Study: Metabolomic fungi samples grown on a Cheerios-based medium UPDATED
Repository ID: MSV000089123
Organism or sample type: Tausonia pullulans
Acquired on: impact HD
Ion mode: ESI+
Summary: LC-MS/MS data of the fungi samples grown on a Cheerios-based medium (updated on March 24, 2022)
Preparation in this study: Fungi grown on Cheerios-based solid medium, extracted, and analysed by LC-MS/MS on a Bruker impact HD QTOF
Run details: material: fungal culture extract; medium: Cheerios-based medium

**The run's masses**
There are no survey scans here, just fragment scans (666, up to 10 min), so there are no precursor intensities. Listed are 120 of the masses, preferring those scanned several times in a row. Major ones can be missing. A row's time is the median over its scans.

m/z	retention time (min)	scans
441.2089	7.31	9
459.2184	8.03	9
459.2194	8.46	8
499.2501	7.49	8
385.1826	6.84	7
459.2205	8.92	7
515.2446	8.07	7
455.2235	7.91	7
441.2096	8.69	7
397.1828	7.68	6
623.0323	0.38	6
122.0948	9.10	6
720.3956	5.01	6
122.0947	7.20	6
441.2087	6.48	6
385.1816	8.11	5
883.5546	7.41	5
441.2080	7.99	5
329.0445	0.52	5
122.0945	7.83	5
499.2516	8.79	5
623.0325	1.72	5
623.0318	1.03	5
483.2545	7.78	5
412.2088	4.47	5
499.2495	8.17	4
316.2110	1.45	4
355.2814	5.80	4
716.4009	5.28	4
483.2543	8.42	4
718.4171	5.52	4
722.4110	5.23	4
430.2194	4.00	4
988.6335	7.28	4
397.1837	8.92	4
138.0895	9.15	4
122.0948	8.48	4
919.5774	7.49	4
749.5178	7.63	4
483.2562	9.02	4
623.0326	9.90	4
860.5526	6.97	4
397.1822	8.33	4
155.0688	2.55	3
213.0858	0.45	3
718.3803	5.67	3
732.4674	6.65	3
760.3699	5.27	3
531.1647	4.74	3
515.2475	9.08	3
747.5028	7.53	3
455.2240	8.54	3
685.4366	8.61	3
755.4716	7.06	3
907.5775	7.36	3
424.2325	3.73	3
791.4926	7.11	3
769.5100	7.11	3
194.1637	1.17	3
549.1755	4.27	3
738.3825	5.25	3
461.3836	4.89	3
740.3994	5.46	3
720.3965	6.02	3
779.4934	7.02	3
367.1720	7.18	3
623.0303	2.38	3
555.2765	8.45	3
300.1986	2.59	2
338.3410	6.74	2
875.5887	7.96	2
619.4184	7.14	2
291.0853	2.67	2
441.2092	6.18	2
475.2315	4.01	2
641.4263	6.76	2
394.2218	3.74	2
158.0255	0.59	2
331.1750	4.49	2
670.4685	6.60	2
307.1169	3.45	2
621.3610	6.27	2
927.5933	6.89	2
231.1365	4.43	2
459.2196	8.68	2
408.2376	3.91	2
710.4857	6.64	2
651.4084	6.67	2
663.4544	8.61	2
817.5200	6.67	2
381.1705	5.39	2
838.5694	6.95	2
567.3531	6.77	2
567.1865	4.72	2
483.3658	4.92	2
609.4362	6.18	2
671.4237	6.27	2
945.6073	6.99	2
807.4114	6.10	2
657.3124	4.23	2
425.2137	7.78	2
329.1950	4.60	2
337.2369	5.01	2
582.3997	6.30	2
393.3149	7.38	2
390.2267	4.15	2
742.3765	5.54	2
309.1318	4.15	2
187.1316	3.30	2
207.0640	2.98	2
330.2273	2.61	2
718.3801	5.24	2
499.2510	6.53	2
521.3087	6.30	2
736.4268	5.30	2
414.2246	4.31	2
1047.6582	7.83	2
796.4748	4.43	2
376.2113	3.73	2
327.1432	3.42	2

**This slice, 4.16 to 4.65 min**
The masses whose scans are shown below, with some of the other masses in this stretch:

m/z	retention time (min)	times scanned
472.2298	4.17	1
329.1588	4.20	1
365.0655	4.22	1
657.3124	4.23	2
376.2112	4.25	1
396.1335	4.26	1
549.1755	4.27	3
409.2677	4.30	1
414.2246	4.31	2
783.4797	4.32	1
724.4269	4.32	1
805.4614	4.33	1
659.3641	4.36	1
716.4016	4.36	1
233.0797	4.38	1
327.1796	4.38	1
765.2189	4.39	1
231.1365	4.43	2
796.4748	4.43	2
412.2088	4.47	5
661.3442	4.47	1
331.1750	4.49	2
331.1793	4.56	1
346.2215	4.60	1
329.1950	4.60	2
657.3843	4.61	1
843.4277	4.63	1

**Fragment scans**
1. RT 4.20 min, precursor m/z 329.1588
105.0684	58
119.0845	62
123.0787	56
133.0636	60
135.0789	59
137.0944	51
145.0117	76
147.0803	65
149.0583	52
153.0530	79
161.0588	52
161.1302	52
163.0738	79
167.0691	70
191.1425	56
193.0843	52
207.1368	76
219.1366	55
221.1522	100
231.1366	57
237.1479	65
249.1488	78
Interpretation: Fragments: 221.1522 C14H21O2+, 153.0530 C8H9O3+. Ion C16H25O7+, likely [M+H]+ of C16H24O7; structure open. Estimated probability 0.88.
Structure candidates for C16H24O7 [M+H]+, most likely first:
- 4-dec-9-enyl-3-hydroxy-5-oxooxolane-2,3-dicarboxylic acid, C=CCCCCCCCCC1C(=O)OC(C(=O)O)C1(O)C(=O)O, p=0.08
- 2-hydroxytrideca-4,11-diene-1,2,3-tricarboxylic acid, CC=CCCCCCC=CC(C(=O)O)C(O)(CC(=O)O)C(=O)O, p=0.05
- something else, p=0.87

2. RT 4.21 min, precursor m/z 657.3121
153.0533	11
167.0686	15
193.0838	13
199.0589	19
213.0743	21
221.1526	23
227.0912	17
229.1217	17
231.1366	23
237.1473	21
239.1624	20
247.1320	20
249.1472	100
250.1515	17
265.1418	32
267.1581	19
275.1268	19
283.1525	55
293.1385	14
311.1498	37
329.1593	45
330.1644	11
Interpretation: Comes out with scan 1, and together they fit one molecule, C16H24O7, as [M+H]+ there and [2M+H]+ here. Without that clue: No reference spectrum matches. No confident formula. Fragments with one fitting formula: 153.0533 C8H9O3+.

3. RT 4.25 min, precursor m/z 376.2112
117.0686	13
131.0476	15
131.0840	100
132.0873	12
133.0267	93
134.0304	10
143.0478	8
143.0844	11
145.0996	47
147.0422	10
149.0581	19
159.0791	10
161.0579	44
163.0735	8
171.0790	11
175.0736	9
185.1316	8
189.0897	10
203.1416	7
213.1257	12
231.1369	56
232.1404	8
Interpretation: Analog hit: Berkedrimane B | CC(=O)NC(C(=O)OC1CCC(C)(C)C2CC=C3C(=O)OCC3(O)C12C)C(C)C | [M+H-H2O]+ | delta -14.0157 | -CH2. Ion formula C21H30NO5+.

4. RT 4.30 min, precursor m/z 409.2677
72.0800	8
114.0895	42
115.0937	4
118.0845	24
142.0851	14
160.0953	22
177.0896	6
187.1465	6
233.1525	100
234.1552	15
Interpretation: Assigned ions: 233.1525 C15H21O2+, 160.0953 C7H14NO3+, 118.0845 C5H12NO2+, 114.0895 C6H12NO+. Ion C22H37N2O5+, likely [M+NH4]+ of C22H33NO5; structure open. Estimated probability 0.96.
Structure candidates for C22H33NO5 [M+NH4]+, most likely first:
- Purpuride, CC(=O)NC(C(=O)OC1CCC(C)(C)C2CCC3=C(COC3=O)C12C)C(C)C, p=0.24
- something else, p=0.76

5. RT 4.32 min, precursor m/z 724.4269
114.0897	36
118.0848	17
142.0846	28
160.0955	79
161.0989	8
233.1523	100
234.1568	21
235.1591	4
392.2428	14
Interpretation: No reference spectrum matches. No confident formula. Fragments with one fitting formula: 160.0955 C7H14NO3+, 118.0848 C5H12NO2+.

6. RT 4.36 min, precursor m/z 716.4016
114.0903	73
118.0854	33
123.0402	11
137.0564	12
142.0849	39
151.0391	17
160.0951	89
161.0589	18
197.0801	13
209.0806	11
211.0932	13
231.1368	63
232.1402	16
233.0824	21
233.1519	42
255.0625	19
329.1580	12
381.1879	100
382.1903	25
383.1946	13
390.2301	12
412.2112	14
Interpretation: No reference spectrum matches. No confident formula. Fragments with one fitting formula: 142.0849 C7H12NO2+, 118.0854 C5H12NO2+, 114.0903 C6H12NO+.

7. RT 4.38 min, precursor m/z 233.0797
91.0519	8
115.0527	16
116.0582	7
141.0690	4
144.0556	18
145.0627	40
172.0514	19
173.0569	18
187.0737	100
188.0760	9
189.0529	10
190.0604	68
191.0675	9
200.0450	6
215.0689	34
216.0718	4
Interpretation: Ion formula C13H13O4+; adduct and structure open. Estimated probability 1.00.

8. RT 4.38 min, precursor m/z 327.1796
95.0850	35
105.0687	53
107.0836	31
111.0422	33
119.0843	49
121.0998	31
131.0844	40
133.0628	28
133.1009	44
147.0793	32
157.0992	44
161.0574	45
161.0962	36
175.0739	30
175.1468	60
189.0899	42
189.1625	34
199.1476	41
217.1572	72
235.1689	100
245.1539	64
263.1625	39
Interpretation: Ion C17H27O6+, likely [M+H]+ of C17H26O6; structure open. Estimated probability 0.83.
Structure candidates for C17H26O6 [M+H]+, most likely first:
- 2-(1-carboxyundec-10-enyl)-5-oxooxolane-2-carboxylic acid, C=CCCCCCCCCC(C(=O)O)C1(C(=O)O)CCC(=O)O1, p=0.29
- CCCCCCC1C=CC(C(C)C(=O)O)C(C(=O)O)C1C(=O)O, p=0.04
- CCCCCCC1C=CC(CCC(=O)O)C(C(=O)O)C1C(=O)O, p=0.03
- something else, p=0.64

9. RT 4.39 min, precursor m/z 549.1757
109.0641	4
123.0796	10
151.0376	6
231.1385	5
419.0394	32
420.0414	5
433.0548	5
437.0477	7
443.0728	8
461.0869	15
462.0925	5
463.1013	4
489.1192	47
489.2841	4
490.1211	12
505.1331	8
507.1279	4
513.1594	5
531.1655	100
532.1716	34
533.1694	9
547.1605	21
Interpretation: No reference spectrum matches. Ranked ion formulas (unconfirmed): C21H34NaO15+, score 0.57. The first would be C21H34O15 as [M+Na]+. If C21H34NaO15+: fragments: 531.1655 C21H32NaO14+, 489.1192 C18H26NaO14+, 419.0394 C13H16NaO14+.

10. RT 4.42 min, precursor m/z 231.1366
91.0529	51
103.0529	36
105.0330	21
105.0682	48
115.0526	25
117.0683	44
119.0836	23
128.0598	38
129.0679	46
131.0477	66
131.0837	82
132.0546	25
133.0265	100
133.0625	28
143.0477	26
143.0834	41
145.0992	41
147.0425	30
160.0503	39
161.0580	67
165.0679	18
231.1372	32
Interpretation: Best ion formula, uncertain: C15H19O2+. Estimated probability 0.76.

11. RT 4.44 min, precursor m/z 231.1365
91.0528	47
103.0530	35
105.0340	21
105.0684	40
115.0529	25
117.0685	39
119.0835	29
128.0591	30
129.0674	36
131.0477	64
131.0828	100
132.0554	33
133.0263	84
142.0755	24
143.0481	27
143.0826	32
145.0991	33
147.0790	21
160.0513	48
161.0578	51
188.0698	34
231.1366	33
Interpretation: Peaks explained: 161.0578 C10H9O2+, 133.0263 C8H5O2+, 131.0477 C9H7O+. Best ion formula, uncertain: C15H19O2+. Estimated probability 0.76.

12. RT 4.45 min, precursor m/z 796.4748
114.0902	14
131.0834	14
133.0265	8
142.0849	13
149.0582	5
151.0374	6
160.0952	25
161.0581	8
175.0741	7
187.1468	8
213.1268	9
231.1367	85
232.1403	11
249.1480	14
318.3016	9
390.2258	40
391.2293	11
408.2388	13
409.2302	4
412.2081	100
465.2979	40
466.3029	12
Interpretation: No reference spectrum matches. No confident formula. Fragments with one fitting formula: 160.0952 C7H14NO3+, 142.0849 C7H12NO2+, 114.0902 C6H12NO+.

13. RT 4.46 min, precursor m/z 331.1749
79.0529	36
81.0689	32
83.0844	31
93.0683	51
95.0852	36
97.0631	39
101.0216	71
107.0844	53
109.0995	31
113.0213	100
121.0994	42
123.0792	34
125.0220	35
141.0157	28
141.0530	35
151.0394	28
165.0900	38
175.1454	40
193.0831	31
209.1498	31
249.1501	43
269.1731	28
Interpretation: Best ion formula, uncertain: C16H27O7+. Estimated probability 0.70.

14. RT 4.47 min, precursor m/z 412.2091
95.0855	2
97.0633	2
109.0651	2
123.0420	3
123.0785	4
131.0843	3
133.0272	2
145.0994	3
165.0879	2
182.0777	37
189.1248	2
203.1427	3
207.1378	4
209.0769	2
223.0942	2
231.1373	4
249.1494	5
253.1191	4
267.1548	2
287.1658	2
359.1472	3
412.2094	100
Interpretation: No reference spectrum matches. No confident formula. Fragments with one fitting formula: 145.0994 C11H13+, 131.0843 C10H11+.

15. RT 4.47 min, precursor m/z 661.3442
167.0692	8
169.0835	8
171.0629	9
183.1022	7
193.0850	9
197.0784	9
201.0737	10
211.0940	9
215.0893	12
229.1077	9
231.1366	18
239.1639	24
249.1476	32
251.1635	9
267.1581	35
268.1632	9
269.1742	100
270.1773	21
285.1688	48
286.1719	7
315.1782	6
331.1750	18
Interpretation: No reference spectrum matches. No confident formula. Fragments with one fitting formula: 167.0692 C9H11O3+.

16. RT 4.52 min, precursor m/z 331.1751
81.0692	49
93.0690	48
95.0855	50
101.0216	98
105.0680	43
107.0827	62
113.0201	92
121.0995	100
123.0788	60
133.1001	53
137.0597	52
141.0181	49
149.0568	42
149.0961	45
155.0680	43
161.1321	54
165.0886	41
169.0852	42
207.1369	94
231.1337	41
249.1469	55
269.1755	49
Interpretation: Best ion formula, uncertain: C16H27O7+. The call may need more than this one scan. Estimated probability 0.63.

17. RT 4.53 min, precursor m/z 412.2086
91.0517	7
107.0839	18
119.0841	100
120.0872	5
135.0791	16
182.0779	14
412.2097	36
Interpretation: Ion C22H31NNaO5+, likely [M+Na]+ of C22H31NO5; structure open. A better scan would help confirm this. Estimated probability 0.89.
Structure candidates for C22H31NO5 [M+Na]+, most likely first:
- Purpuride C, CC(=O)NC(C(=O)OC1CCC(C)(C)C2CC=C3C(=O)OC=C3C12C)C(C)C, p=0.27
- something else, p=0.73

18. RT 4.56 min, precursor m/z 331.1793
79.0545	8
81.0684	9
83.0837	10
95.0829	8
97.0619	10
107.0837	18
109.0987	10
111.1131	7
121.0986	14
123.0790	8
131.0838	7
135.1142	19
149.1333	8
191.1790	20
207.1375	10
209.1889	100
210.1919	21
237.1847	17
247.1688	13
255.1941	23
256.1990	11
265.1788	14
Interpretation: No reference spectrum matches. No confident formula. Fragments with one fitting formula: 131.0838 C10H11+, 107.0837 C8H11+, 81.0684 C6H9+.

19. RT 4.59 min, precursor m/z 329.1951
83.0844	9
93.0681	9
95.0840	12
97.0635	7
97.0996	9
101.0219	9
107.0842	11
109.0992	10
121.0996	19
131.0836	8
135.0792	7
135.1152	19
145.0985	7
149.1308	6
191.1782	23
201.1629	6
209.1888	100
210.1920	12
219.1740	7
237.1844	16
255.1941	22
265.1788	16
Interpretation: Assigned ions: 255.1941 C15H27O3+, 209.1888 C14H25O+, 191.1782 C14H23+, 121.0996 C9H13+. Formula C17H28O6, ion [M+H]+. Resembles 2-[(1S)-1-carboxyundecyl]-5-oxotetrahydrofuran-2-carboxylic acid (CCCCCCCCCCC(C(=O)O)C1(C(=O)O)CCC(=O)O1) but not peak for peak; possibly an isomer. Chain isomers are possible. Class: Carboxylic acids and derivatives.

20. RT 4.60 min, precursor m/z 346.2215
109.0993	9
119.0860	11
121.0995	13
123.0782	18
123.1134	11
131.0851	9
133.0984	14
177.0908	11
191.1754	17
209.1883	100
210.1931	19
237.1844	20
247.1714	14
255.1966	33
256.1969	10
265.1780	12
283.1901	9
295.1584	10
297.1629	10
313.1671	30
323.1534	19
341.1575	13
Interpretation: Comes out with scan 19, and the two masses fit one molecule, C17H28O6, as [M+H]+ there and [M+NH4]+ here. So this ion is probably C17H32NO6+.

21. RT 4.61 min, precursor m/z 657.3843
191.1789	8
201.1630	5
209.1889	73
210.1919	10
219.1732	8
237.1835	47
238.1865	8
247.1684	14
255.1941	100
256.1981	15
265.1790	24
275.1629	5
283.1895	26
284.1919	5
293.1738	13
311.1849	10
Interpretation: Comes out with scan 19, and the two masses fit one molecule, C17H28O6, as [M+H]+ there and [2M+H]+ here. That would make the ion C34H57O12+.

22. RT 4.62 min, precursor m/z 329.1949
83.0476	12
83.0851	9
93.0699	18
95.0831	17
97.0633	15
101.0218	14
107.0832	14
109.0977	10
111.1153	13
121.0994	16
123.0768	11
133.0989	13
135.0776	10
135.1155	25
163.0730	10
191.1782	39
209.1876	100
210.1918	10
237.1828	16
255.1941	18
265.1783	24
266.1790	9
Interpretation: Tentative: 2-[(1S)-1-carboxyundecyl]-5-oxotetrahydrofuran-2-carboxylic acid (C17H28O6, [M+H]+), CCCCCCCCCCC(C(=O)O)C1(C(=O)O)CCC(=O)O1, or a close isomer. The spectrum does not place double bonds or branches. (Carboxylic acids and derivatives)

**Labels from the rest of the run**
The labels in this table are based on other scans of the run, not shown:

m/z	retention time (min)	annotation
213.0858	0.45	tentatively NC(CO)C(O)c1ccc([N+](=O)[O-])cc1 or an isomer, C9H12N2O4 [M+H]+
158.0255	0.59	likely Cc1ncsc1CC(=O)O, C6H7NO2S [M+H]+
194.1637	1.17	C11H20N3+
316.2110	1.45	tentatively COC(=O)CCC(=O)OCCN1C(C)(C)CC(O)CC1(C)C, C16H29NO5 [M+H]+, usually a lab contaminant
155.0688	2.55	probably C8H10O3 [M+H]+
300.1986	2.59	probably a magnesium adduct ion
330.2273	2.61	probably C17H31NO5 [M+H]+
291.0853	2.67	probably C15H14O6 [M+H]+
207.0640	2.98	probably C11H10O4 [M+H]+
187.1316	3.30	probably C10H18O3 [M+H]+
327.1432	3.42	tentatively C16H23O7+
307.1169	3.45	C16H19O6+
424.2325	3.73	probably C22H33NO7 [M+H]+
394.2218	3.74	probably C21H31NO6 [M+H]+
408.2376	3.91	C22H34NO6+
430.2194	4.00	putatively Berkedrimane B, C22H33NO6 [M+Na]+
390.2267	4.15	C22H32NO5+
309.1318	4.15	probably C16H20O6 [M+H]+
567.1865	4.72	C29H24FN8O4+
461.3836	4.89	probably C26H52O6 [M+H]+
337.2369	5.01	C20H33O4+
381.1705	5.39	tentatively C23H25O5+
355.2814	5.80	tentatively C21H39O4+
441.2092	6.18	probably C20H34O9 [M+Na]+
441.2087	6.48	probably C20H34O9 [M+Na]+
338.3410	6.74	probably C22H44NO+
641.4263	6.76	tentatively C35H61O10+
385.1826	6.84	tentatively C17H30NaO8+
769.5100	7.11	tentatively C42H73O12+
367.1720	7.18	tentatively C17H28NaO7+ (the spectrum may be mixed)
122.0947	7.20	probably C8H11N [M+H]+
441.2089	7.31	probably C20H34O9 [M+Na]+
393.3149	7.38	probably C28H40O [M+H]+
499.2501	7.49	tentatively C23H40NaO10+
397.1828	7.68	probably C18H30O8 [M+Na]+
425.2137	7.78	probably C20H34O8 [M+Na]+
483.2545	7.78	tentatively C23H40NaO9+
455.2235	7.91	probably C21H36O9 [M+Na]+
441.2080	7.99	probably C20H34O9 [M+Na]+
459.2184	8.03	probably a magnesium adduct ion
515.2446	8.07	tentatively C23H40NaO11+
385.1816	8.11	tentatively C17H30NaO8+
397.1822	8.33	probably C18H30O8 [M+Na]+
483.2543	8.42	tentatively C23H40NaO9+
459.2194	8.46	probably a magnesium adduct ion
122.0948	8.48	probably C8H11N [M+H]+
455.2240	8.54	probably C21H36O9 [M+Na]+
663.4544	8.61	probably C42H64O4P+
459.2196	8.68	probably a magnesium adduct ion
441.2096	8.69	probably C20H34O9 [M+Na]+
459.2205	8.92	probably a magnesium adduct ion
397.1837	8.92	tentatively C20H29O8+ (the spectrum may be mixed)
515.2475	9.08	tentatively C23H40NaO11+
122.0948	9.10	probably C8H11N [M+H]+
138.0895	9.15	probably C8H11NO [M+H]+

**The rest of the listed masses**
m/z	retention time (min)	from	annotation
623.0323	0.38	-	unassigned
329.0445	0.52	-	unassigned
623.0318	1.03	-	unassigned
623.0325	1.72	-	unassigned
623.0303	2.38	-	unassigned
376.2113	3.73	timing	probably [M+H-H2O]+ of the molecule that gives 394.2218 (C21H31NO6)
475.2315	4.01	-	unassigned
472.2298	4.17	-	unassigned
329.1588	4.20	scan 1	probably C16H24O7 [M+H]+
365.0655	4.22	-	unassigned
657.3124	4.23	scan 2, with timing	probably [2M+H]+ of the molecule that gives 329.1588 (C16H24O7)
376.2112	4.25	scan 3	C21H30NO5+
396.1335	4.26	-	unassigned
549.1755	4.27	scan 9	unassigned
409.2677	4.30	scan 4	probably C22H33NO5 [M+NH4]+
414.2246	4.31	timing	probably [M+Na]+ of the molecule that gives 409.2677 (C22H33NO5)
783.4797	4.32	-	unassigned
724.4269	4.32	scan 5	unassigned
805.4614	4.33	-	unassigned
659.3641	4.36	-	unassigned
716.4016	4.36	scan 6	unassigned
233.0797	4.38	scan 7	C13H13O4+
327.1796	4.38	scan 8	probably C17H26O6 [M+H]+
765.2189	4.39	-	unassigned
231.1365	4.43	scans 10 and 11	tentatively C15H19O2+
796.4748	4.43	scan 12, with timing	probably [2M+NH4]+ of the molecule that gives 412.2088 (C22H31NO5)
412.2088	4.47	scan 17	probably C22H31NO5 [M+Na]+
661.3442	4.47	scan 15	unassigned
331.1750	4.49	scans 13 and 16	tentatively C16H27O7+
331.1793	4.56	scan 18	unassigned
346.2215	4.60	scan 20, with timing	probably [M+NH4]+ of the molecule that gives 329.1950 (C17H28O6)
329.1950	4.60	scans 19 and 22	tentatively 2-[(1S)-1-carboxyundecyl]-5-oxotetrahydrofuran-2-carboxylic acid or an isomer, C17H28O6 [M+H]+
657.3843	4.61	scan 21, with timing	probably [2M+H]+ of the molecule that gives 329.1950 (C17H28O6)
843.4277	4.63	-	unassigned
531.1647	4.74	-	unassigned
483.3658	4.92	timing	probably [M+Na]+ of the molecule that gives 461.3836 (C26H52O6)
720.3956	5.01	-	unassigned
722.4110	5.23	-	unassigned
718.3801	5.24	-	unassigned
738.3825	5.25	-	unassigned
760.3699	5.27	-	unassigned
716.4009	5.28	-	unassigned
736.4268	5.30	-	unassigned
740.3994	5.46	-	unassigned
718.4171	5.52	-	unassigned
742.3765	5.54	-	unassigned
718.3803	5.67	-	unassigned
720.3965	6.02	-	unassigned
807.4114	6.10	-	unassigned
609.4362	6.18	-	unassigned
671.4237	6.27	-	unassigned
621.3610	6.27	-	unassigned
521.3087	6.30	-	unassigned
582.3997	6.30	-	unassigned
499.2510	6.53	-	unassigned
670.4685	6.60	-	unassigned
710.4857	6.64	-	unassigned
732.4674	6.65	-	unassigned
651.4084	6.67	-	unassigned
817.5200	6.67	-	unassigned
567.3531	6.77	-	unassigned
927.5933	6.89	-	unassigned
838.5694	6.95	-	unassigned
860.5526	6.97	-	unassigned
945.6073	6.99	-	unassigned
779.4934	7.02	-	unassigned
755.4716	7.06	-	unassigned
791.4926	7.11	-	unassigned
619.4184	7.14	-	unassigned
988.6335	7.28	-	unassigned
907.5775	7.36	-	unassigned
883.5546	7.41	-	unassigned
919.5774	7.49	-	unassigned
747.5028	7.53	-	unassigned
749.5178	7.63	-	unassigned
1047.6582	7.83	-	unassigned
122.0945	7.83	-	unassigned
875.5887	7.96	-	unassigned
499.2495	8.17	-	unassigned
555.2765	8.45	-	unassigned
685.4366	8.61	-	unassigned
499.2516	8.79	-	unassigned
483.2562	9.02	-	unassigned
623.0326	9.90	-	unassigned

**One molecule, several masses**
- At 3.74 min, 2 masses probably come from one molecule, C21H31NO6: 394.2218 [M+H]+ and 376.2113 [M+H-H2O]+.
- At 4.20 min, 2 masses probably come from one molecule, C16H24O7: 329.1588 [M+H]+ and 657.3124 [2M+H]+.
- At 4.30 min, 2 masses probably come from one molecule, C22H33NO5: 409.2677 [M+NH4]+ and 414.2246 [M+Na]+.
- At 4.47 min, 2 masses probably come from one molecule, C22H31NO5: 412.2088 [M+Na]+ and 796.4748 [2M+NH4]+.
- At 4.60 min, 3 masses probably come from one molecule, tentatively 2-[(1S)-1-carboxyundecyl]-5-oxotetrahydrofuran-2-carboxylic acid or an isomer (C17H28O6): 329.1950 [M+H]+, 346.2215 [M+NH4]+ and 657.3843 [2M+H]+.
- At 4.89 min, 2 masses probably come from one molecule, C26H52O6: 461.3836 [M+H]+ and 483.3658 [M+Na]+.